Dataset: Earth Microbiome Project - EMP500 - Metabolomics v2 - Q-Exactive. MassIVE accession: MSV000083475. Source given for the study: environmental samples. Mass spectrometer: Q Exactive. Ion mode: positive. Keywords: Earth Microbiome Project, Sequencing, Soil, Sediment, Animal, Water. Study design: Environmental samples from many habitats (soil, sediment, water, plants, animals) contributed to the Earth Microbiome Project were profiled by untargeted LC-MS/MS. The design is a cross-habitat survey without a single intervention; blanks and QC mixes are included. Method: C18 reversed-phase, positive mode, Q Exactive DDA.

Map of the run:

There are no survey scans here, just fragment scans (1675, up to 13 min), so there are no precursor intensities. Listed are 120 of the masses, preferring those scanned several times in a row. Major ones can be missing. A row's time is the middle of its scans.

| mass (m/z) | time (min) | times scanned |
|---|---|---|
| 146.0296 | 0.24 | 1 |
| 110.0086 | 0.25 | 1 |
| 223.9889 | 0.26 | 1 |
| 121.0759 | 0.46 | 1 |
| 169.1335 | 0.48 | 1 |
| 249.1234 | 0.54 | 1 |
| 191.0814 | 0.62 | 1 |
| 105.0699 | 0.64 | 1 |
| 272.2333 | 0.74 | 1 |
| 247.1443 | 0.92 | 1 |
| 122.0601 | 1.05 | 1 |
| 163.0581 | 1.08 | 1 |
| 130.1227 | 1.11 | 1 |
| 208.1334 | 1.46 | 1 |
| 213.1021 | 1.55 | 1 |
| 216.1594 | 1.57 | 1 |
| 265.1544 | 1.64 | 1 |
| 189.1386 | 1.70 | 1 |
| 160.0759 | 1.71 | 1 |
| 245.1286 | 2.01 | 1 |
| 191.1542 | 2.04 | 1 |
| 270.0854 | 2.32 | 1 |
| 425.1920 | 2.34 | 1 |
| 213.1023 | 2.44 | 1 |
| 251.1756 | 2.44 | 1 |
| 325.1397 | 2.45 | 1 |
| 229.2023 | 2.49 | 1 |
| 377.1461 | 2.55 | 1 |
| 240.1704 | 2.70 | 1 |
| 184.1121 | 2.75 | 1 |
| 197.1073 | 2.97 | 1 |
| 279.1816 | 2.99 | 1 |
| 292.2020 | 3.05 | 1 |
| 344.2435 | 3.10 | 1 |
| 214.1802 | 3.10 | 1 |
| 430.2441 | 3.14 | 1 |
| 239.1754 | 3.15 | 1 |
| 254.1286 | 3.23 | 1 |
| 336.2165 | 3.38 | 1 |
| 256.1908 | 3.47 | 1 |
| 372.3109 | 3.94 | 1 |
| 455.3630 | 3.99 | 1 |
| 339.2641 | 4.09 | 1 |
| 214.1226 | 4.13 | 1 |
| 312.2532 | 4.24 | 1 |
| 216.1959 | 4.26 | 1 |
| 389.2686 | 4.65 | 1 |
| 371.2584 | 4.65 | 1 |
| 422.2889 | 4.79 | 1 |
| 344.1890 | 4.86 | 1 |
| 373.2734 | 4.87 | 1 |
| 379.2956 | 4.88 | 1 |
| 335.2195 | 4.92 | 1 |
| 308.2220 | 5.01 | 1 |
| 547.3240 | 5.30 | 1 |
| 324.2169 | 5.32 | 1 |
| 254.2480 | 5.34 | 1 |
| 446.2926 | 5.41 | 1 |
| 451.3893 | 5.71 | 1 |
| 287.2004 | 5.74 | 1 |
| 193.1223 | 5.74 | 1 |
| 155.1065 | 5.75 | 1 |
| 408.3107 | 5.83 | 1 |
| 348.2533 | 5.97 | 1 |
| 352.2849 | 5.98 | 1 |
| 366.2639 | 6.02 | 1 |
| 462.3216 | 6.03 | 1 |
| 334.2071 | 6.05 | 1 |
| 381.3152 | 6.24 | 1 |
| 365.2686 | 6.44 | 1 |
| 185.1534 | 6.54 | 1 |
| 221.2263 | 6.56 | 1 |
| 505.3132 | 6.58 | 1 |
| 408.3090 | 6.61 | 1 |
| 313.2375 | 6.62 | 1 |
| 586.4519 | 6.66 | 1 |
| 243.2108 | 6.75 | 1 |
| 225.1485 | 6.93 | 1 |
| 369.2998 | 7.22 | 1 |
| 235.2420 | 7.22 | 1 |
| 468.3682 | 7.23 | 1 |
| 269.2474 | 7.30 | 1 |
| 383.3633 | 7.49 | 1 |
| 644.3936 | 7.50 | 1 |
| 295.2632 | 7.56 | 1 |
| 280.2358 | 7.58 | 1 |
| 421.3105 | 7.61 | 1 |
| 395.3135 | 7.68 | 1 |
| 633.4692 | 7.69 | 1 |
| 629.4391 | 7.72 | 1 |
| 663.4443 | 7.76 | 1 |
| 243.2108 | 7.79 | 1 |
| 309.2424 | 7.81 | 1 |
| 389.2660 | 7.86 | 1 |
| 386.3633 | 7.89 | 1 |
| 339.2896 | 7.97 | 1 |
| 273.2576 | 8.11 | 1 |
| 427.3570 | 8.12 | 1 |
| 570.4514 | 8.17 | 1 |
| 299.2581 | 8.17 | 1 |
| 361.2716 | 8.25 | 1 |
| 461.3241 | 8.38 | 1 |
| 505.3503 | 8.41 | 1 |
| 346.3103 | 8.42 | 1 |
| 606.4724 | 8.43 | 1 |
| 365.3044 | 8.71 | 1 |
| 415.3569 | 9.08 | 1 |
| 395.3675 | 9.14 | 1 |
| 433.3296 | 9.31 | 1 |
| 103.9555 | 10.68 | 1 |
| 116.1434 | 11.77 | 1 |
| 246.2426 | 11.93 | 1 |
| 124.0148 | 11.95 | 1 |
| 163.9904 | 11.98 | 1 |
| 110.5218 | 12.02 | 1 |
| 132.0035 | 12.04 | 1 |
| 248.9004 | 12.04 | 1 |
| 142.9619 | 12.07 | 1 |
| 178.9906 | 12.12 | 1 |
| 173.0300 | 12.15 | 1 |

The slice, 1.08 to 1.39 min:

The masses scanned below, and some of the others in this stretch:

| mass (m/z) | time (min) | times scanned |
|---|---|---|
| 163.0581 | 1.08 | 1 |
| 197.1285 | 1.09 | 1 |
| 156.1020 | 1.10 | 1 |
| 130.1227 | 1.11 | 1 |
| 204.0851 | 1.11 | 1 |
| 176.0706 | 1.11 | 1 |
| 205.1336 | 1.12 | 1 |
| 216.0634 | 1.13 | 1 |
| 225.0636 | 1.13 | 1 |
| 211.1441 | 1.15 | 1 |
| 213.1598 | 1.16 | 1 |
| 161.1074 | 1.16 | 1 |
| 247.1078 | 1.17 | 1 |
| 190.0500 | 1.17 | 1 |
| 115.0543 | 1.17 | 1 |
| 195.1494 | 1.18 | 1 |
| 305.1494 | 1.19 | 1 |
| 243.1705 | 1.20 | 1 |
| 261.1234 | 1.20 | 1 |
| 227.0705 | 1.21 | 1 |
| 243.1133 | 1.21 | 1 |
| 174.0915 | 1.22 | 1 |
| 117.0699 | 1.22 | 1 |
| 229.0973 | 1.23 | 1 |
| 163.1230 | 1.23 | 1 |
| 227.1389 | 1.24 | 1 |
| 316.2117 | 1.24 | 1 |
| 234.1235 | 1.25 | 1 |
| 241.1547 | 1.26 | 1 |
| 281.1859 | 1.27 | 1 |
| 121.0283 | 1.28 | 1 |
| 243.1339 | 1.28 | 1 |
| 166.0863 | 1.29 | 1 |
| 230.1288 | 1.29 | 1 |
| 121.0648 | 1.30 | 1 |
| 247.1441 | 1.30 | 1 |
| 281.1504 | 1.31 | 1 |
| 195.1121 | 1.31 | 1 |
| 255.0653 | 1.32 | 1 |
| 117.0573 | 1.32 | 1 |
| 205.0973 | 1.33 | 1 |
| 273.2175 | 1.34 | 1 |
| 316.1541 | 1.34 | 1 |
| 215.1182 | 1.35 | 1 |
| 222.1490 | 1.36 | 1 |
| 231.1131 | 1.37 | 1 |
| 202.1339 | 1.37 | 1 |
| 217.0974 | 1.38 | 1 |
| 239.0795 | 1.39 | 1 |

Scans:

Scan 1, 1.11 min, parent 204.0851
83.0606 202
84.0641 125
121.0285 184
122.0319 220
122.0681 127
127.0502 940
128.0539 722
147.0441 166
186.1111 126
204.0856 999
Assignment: Low-mass fragments fit 127.0502 C5H7N2O2+, 83.0606 C4H7N2+. No confident formula. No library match.

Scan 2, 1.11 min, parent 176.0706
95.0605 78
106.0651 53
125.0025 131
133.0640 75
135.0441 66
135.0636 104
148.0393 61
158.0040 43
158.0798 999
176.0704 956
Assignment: Best ion formula, uncertain: C10H10NO2+.

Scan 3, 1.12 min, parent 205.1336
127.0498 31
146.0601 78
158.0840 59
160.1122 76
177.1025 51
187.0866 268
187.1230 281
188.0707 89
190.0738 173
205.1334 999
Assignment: Ion formula C12H17N2O+; adduct and structure open.
Assigned peaks:
  146.0601 = C9H8NO+ (C3H9N lost)
  158.0840 = C10H10N2+•
  160.1122 = C11H14N+ (CH3NO lost)
  177.1025 = C10H13N2O+ (C2H4 lost)
  187.1230 = C12H15N2+ (H2O lost)
  205.1334 = precursor

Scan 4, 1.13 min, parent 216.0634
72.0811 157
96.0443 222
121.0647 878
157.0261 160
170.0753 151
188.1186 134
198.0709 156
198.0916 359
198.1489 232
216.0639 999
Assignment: Ion formula C10H11NNaO3+; adduct and structure open. Another ion of the same compound would help confirm this.

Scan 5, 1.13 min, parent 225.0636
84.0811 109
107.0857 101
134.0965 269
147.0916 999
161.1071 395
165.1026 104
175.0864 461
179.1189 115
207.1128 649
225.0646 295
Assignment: Ion formula C11H10N2NaO2+; adduct and structure open. Another ion of the same compound would help confirm this. Much of the strong signal is not assigned to this ion.

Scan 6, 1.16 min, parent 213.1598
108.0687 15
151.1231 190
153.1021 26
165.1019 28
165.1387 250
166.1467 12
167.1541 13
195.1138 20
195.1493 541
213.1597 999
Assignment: Ion formula C11H21N2O2+; adduct and structure open.
Assigned peaks:
  151.1231 = C9H15N2+ (C2H6O2 lost)
  153.1021 = C8H13N2O+ (C3H8O lost)
  165.1019 = C9H13N2O+
  165.1387 = C10H17N2+ (CH4O2 lost)
  195.1493 = C11H19N2O+ (H2O lost)
  213.1597 = precursor

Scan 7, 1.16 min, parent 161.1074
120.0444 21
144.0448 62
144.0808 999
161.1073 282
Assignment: Ion formula C10H13N2+; adduct and structure open.
Assigned peaks:
  144.0808 = C10H10N+ (NH3 lost)
  161.1073 = precursor

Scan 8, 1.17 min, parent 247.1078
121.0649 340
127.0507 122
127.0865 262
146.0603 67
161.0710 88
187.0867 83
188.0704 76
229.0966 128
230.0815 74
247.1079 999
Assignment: C13H15N2O3+; most likely C13H14N2O3 as [M+H]+. No structure assigned.
Assigned peaks:
  121.0649 = C8H9O+
  127.0507 = C5H7N2O2+
  127.0865 = C6H11N2O+
  146.0603 = C9H8NO+
  161.0710 = C9H9N2O+ (C4H6O2 lost)
  187.0867 = C11H11N2O+ (C2H4O2 lost)
  188.0704 = C11H10NO2+ (C2H5NO lost)
  229.0966 = C13H13N2O2+ (H2O lost)
  230.0815 = C13H12NO3+ (NH3 lost)
  247.1079 = precursor
Structure candidates for C13H14N2O3 [M+H]+, most likely first:
  Cc1cc(C(=O)NCCc2ccc(O)cc2)no1 (in silico), p=0.06
  2-cyano-3-hydroxy-N-[2-(4-hydroxyphenyl)ethyl]but-2-enamide, CC(O)=C(C#N)C(=O)NCCc1ccc(O)cc1, p=0.04
  not listed, p=0.90

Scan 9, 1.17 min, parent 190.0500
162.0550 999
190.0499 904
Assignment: C10H8NO3+; most likely C10H7NO3 as [M+H]+. No structure assigned.
Assigned peaks:
  162.0550 = C9H8NO2+ (CO lost)
  190.0499 = precursor
Structure candidates for C10H7NO3 [M+H]+, most likely first:
  Kynurenic acid, O=C(O)c1cc(=O)c2ccccc2[nH]1, p=0.49
  (8-hydroxyquinolin-2-yl) formate, O=COc1ccc2cccc(O)c2n1, p=0.05
  not listed, p=0.46

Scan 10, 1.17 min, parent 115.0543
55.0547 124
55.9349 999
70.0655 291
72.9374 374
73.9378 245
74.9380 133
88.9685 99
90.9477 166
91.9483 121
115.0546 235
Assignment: Likely inorganic or metal-containing ion.

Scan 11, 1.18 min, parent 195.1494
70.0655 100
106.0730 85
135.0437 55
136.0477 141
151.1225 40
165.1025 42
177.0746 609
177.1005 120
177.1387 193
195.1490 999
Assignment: Ion formula C11H19N2O+; adduct and structure open. A better scan would help confirm this.

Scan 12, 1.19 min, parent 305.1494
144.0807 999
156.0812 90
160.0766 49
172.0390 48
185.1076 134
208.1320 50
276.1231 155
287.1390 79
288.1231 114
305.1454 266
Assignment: Ion formula C16H21N2O4+; adduct and structure open.
Assigned peaks:
  144.0807 = C10H10N+
  156.0812 = C11H10N+
  160.0766 = C10H10NO+
  172.0390 = C10H6NO2+
  185.1076 = C12H13N2+
  276.1231 = C15H18NO4+ (CH3N lost)
  287.1390 = C16H19N2O3+ (H2O lost)
  288.1231 = C16H18NO4+ (NH3 lost)
Structure candidates, most likely first:
  NCCc1cn(C2OC(CO)C(O)C(O)C2O)c2ccccc12 as [M+H-H2O]+, p=0.21
  OCC1OC(n2c3c(c4ccccc42)CCNC3)C(O)C1O as [M+H]+ (in silico), p=0.09
  not listed, p=0.70

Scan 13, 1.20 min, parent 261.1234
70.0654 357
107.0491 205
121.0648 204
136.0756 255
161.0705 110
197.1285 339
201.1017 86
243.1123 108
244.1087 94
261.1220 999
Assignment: Ion formula C14H17N2O3+; adduct and structure open.
Assigned peaks:
  70.0654 = C4H8N+
  107.0491 = C7H7O+
  121.0648 = C8H9O+
  136.0756 = C8H10NO+
  161.0705 = C9H9N2O+
  201.1017 = C12H13N2O+ (C2H4O2 lost)
  243.1123 = C14H15N2O2+ (H2O lost)
  261.1220 = precursor

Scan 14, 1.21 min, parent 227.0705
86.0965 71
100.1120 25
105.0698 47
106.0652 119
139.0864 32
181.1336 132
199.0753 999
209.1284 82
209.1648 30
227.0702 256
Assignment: Best ion formula, uncertain: C14H11O3+. The call may need more than this one scan.
Assigned peaks:
  199.0753 = C13H11O2+ (CO lost)
  227.0702 = precursor

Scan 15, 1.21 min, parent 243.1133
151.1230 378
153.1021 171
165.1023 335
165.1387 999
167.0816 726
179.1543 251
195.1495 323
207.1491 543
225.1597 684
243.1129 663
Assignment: Best ion formula, uncertain: C14H15N2O2+. Another ion of the same compound would help confirm this.

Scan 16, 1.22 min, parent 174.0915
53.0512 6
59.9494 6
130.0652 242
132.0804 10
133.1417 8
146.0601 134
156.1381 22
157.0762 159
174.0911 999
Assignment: Ion formula C11H12NO+; adduct and structure open.
Assigned peaks:
  130.0652 = C9H8N+ (C2H4O lost)
  132.0804 = C9H10N+ (C2H2O lost)
  146.0601 = C9H8NO+ (C2H4 lost)
  174.0911 = precursor

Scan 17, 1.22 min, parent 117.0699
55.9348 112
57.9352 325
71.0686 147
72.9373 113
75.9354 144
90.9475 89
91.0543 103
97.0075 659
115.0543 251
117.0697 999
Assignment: Best ion formula, uncertain: C9H9+.

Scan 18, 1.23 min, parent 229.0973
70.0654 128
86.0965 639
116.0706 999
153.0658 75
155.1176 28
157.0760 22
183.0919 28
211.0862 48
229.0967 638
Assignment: Ion formula C13H13N2O2+; adduct and structure open. Another ion of the same compound would help confirm this.

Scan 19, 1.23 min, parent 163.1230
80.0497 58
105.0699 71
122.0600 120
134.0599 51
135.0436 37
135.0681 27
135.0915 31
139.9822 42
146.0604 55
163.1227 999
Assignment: Best ion formula, uncertain: C10H15N2+. A better scan would help confirm this.

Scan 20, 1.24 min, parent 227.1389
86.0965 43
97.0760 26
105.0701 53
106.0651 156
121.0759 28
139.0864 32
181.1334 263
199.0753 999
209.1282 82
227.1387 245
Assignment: Best ion formula, uncertain: C11H19N2O3+.

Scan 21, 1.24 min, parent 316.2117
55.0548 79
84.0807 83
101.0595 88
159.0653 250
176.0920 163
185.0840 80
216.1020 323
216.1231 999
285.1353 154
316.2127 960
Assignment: C16H30NO5+; most likely C16H29NO5 as [M+H]+. No structure assigned.
Assigned peaks:
  55.0548 = C4H7+
  84.0807 = C5H10N+
  101.0595 = C5H9O2+
  159.0653 = C7H11O4+
  176.0920 = C7H14NO4+
  216.1231 = C10H18NO4+
  316.2127 = precursor
Structure candidates for C16H29NO5 [M+H]+, most likely first:
  COC(=O)CCC(=O)OCCN1C(C)(C)CC(O)CC1(C)C, p=0.34
  C=C(CC(=O)OC)OOCCN1C(C)(C)CC(O)CC1(C)C, p=0.19
  not listed, p=0.47

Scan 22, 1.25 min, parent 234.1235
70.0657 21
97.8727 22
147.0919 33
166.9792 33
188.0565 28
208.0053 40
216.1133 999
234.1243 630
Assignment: C12H16N3O2+; most likely C12H15N3O2 as [M+H]+. No structure assigned.
Assigned peaks:
  216.1133 = C12H14N3O+ (H2O lost)
  234.1243 = precursor

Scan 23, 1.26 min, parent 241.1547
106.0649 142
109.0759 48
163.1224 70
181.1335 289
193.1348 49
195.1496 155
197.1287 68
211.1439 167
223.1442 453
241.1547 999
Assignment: C12H21N2O3+; most likely C12H20N2O3 as [M+H]+. No structure assigned.
Assigned peaks:
  106.0649 = C7H8N+
  109.0759 = C6H9N2+
  163.1224 = C10H15N2+ (C2H6O3 lost)
  181.1335 = C10H17N2O+ (C2H4O2 lost)
  195.1496 = C11H19N2O+ (CH2O2 lost)
  197.1287 = C10H17N2O2+ (C2H4O lost)
  211.1439 = C11H19N2O2+ (CH2O lost)
  223.1442 = C12H19N2O2+ (H2O lost)
  241.1547 = precursor

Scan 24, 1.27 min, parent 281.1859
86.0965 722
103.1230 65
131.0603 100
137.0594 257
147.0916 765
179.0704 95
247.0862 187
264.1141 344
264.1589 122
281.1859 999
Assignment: Ion formula C15H25N2O3+; adduct and structure open.
Assigned peaks:
  86.0965 = C5H12N+
  103.1230 = C5H15N2+
  131.0603 = C8H7N2+
  137.0594 = C8H9O2+
  147.0916 = C9H11N2+
  179.0704 = C10H11O3+
  264.1589 = C15H22NO3+ (NH3 lost)
  281.1859 = precursor

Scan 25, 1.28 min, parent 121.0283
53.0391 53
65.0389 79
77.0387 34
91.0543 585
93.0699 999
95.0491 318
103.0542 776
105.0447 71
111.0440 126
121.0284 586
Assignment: Ion formula C7H5O2+; adduct and structure open.

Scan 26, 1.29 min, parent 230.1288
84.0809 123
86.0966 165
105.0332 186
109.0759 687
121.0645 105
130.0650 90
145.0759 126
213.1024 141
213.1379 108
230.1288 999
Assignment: C13H16N3O+; most likely C13H15N3O as [M+H]+. No structure assigned.
Assigned peaks:
  84.0809 = C5H10N+
  86.0966 = C5H12N+
  105.0332 = C7H5O+
  109.0759 = C6H9N2+
  121.0645 = C8H9O+
  130.0650 = C9H8N+
  145.0759 = C9H9N2+ (C4H7NO lost)
  213.1024 = C13H13N2O+ (NH3 lost)
  230.1288 = precursor
Structure candidates for C13H15N3O [M+H]+, most likely first:
  O=C(NCCCc1cnc[nH]1)c1ccccc1 (in silico), p=0.17
  N-[2-(3-methylimidazol-4-yl)ethyl]benzamide, Cn1cncc1CCNC(=O)c1ccccc1, p=0.10
  not listed, p=0.73

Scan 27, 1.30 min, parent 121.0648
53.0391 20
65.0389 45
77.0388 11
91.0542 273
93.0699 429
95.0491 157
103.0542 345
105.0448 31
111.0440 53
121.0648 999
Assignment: Ion formula C8H9O+; adduct and structure open.
Assigned peaks:
  53.0391 = C4H5+ (C4H4O lost)
  65.0389 = C5H5+ (C3H4O lost)
  91.0542 = C7H7+ (CH2O lost)
  93.0699 = C7H9+ (CO lost)
  95.0491 = C6H7O+ (C2H2 lost)
  103.0542 = C8H7+ (H2O lost)
  121.0648 = precursor

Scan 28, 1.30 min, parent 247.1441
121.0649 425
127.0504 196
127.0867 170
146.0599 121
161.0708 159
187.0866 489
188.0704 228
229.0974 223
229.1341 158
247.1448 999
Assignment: Ion formula C14H19N2O2+; adduct and structure open.
Assigned peaks:
  121.0649 = C8H9O+
  127.0504 = C5H7N2O2+
  127.0867 = C6H11N2O+
  146.0599 = C9H8NO+
  161.0708 = C9H9N2O+ (C5H10O lost)
  187.0866 = C11H11N2O+ (C3H8O lost)
  188.0704 = C11H10NO2+ (C3H9N lost)
  229.1341 = C14H17N2O+ (H2O lost)
  247.1448 = precursor

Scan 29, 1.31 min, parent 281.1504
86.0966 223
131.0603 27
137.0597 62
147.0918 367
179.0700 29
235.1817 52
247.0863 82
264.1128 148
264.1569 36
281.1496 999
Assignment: C14H21N2O4+; most likely C14H20N2O4 as [M+H]+. No structure assigned. A better scan would help confirm this.
Assigned peaks:
  86.0966 = C5H12N+
  131.0603 = C8H7N2+
  137.0597 = C8H9O2+
  147.0918 = C9H11N2+
  179.0700 = C10H11O3+
  281.1496 = precursor
Structure candidates for C14H20N2O4 [M+H]+, most likely first:
  COc1cc(C=CC(=O)NCC(O)CCN)ccc1O, p=0.30
  COc1cc(C=CC(O)=NCCC(O)CN)ccc1O, p=0.08
  not listed, p=0.62

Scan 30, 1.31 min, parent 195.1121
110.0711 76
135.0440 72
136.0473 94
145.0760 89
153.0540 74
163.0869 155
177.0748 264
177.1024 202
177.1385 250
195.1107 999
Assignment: Mass differences fit H2O to 177.1024, CH4O to 163.0869. No confident formula. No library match.

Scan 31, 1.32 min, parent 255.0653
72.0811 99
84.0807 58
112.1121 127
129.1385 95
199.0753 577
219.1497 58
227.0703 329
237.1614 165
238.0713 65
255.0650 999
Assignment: Mass differences fit CO to 227.0703. Low-mass fragments fit 84.0807 C5H10N+, 72.0811 C4H10N+. No confident formula. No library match.

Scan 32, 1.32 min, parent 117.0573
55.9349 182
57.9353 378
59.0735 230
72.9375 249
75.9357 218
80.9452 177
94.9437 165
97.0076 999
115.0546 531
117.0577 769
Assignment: No confident formula. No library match.

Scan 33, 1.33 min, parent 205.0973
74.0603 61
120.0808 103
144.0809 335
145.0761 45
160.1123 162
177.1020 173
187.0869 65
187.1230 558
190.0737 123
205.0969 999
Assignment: C11H13N2O2+; most likely C11H12N2O2 as [M+H]+. No structure assigned.
Assigned peaks:
  74.0603 = C3H8NO+
  120.0808 = C8H10N+ (C3H3NO2 lost)
  144.0809 = C10H10N+ (CH3NO2 lost)
  145.0761 = C9H9N2+ (C2H4O2 lost)
  177.1020 = C10H13N2O+ (CO lost)
  187.0869 = C11H11N2O+ (H2O lost)
  190.0737 = C10H10N2O2+•
  205.0969 = precursor

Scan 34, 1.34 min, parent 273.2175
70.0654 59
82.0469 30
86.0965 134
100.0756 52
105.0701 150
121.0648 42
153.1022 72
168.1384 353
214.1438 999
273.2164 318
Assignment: C14H29N2O3+; most likely C14H28N2O3 as [M+H]+. No structure assigned. A better scan would help confirm this.
Assigned peaks:
  70.0654 = C4H8N+
  86.0965 = C5H12N+
  100.0756 = C5H10NO+
  105.0701 = C8H9+
  121.0648 = C8H9O+
  168.1384 = C10H18NO+
  214.1438 = C11H20NO3+ (C3H9N lost)
  273.2164 = precursor

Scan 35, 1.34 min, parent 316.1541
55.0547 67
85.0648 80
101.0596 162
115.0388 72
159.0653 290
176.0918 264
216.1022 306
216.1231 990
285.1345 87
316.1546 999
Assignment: Ion formula C18H22NO4+; adduct and structure open.
Assigned peaks:
  55.0547 = C4H7+
  85.0648 = C5H9O+
  101.0596 = C5H9O2+
  115.0388 = C5H7O3+
  159.0653 = C7H11O4+
  176.0918 = C7H14NO4+
  216.1022 = C13H14NO2+
  216.1231 = C10H18NO4+
  316.1546 = precursor

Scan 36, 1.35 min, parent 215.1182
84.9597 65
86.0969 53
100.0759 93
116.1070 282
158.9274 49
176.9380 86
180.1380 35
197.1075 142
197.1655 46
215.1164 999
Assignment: Mass differences fit H2O to 197.1075. Formula candidates: C13H15N2O+ 0.94. The first would be C13H14N2O as [M+H]+. Under C13H15N2O+: assigned ions: 197.1075 C13H13N2+, 100.0759 C5H10NO+. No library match.

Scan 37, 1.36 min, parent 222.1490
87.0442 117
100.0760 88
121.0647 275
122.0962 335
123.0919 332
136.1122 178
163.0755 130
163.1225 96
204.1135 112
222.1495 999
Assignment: Best ion formula, uncertain: C13H20NO2+.
Assigned peaks:
  87.0442 = C4H7O2+
  100.0760 = C5H10NO+
  121.0647 = C8H9O+
  122.0962 = C8H12N+
  136.1122 = C9H14N+ (C4H6O2 lost)
  163.0755 = C10H11O2+ (C3H9N lost)
  222.1495 = precursor

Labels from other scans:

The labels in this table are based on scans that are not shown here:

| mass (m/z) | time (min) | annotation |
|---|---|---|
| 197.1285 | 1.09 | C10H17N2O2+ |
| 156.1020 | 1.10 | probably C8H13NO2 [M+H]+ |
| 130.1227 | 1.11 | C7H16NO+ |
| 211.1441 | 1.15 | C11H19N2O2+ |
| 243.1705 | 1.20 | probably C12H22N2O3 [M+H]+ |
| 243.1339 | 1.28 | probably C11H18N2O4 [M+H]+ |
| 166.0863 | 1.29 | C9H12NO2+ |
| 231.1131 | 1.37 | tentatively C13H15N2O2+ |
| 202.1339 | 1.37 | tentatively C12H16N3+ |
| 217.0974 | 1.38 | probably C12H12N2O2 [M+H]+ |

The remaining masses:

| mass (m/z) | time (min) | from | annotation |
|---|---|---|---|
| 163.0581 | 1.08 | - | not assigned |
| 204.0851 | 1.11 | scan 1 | not assigned |
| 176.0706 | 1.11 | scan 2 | tentatively C10H10NO2+ |
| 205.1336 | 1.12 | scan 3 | C12H17N2O+ |
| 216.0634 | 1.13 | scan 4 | probably C10H11NNaO3+ |
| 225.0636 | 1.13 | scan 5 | probably C11H10N2NaO2+ (the spectrum may be mixed) |
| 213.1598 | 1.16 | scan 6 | C11H21N2O2+ |
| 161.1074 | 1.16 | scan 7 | C10H13N2+ |
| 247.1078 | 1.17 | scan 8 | probably C13H14N2O3 [M+H]+ |
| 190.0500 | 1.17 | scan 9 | probably C10H7NO3 [M+H]+ |
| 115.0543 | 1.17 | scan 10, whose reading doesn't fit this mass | not assigned |
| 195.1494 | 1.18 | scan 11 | probably C11H19N2O+ |
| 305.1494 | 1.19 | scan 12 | C16H21N2O4+ |
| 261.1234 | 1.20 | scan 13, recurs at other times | C14H17N2O3+ (perhaps background, or a peak's tail) |
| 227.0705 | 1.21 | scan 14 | tentatively C14H11O3+ |
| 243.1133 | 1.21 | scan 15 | tentatively C14H15N2O2+ |
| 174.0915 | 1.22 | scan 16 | C11H12NO+ |
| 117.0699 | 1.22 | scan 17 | tentatively C9H9+ |
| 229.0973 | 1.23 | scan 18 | probably C13H13N2O2+ |
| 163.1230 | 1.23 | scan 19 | tentatively C10H15N2+ |
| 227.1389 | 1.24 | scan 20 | tentatively C11H19N2O3+ |
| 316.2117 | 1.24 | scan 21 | probably C16H29NO5 [M+H]+ |
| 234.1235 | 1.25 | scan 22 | probably C12H15N3O2 [M+H]+ |
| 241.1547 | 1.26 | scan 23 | probably C12H20N2O3 [M+H]+ |
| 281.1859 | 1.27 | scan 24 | C15H25N2O3+ |
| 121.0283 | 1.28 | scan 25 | probably C7H5O2+ |
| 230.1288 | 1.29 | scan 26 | probably C13H15N3O [M+H]+ |
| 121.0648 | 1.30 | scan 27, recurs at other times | C8H9O+ (perhaps background, or a peak's tail) |
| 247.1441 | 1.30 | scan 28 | C14H19N2O2+ |
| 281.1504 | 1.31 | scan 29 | probably C14H20N2O4 [M+H]+ |
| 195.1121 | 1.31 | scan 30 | not assigned |
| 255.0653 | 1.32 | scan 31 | not assigned |
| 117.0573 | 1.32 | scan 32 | not assigned |
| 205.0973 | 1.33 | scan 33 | probably C11H12N2O2 [M+H]+ |
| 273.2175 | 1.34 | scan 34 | probably C14H28N2O3 [M+H]+ |
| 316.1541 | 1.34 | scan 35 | C18H22NO4+ |
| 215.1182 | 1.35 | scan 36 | not assigned |
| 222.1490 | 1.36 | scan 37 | tentatively C13H20NO2+ |
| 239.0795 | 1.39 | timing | probably [M+Na]+ of the molecule that gives 217.0974 (C12H12N2O2) |

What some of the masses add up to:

- At 1.38 min, 2 masses probably come from one molecule, C12H12N2O2: 217.0974 [M+H]+ and 239.0795 [M+Na]+.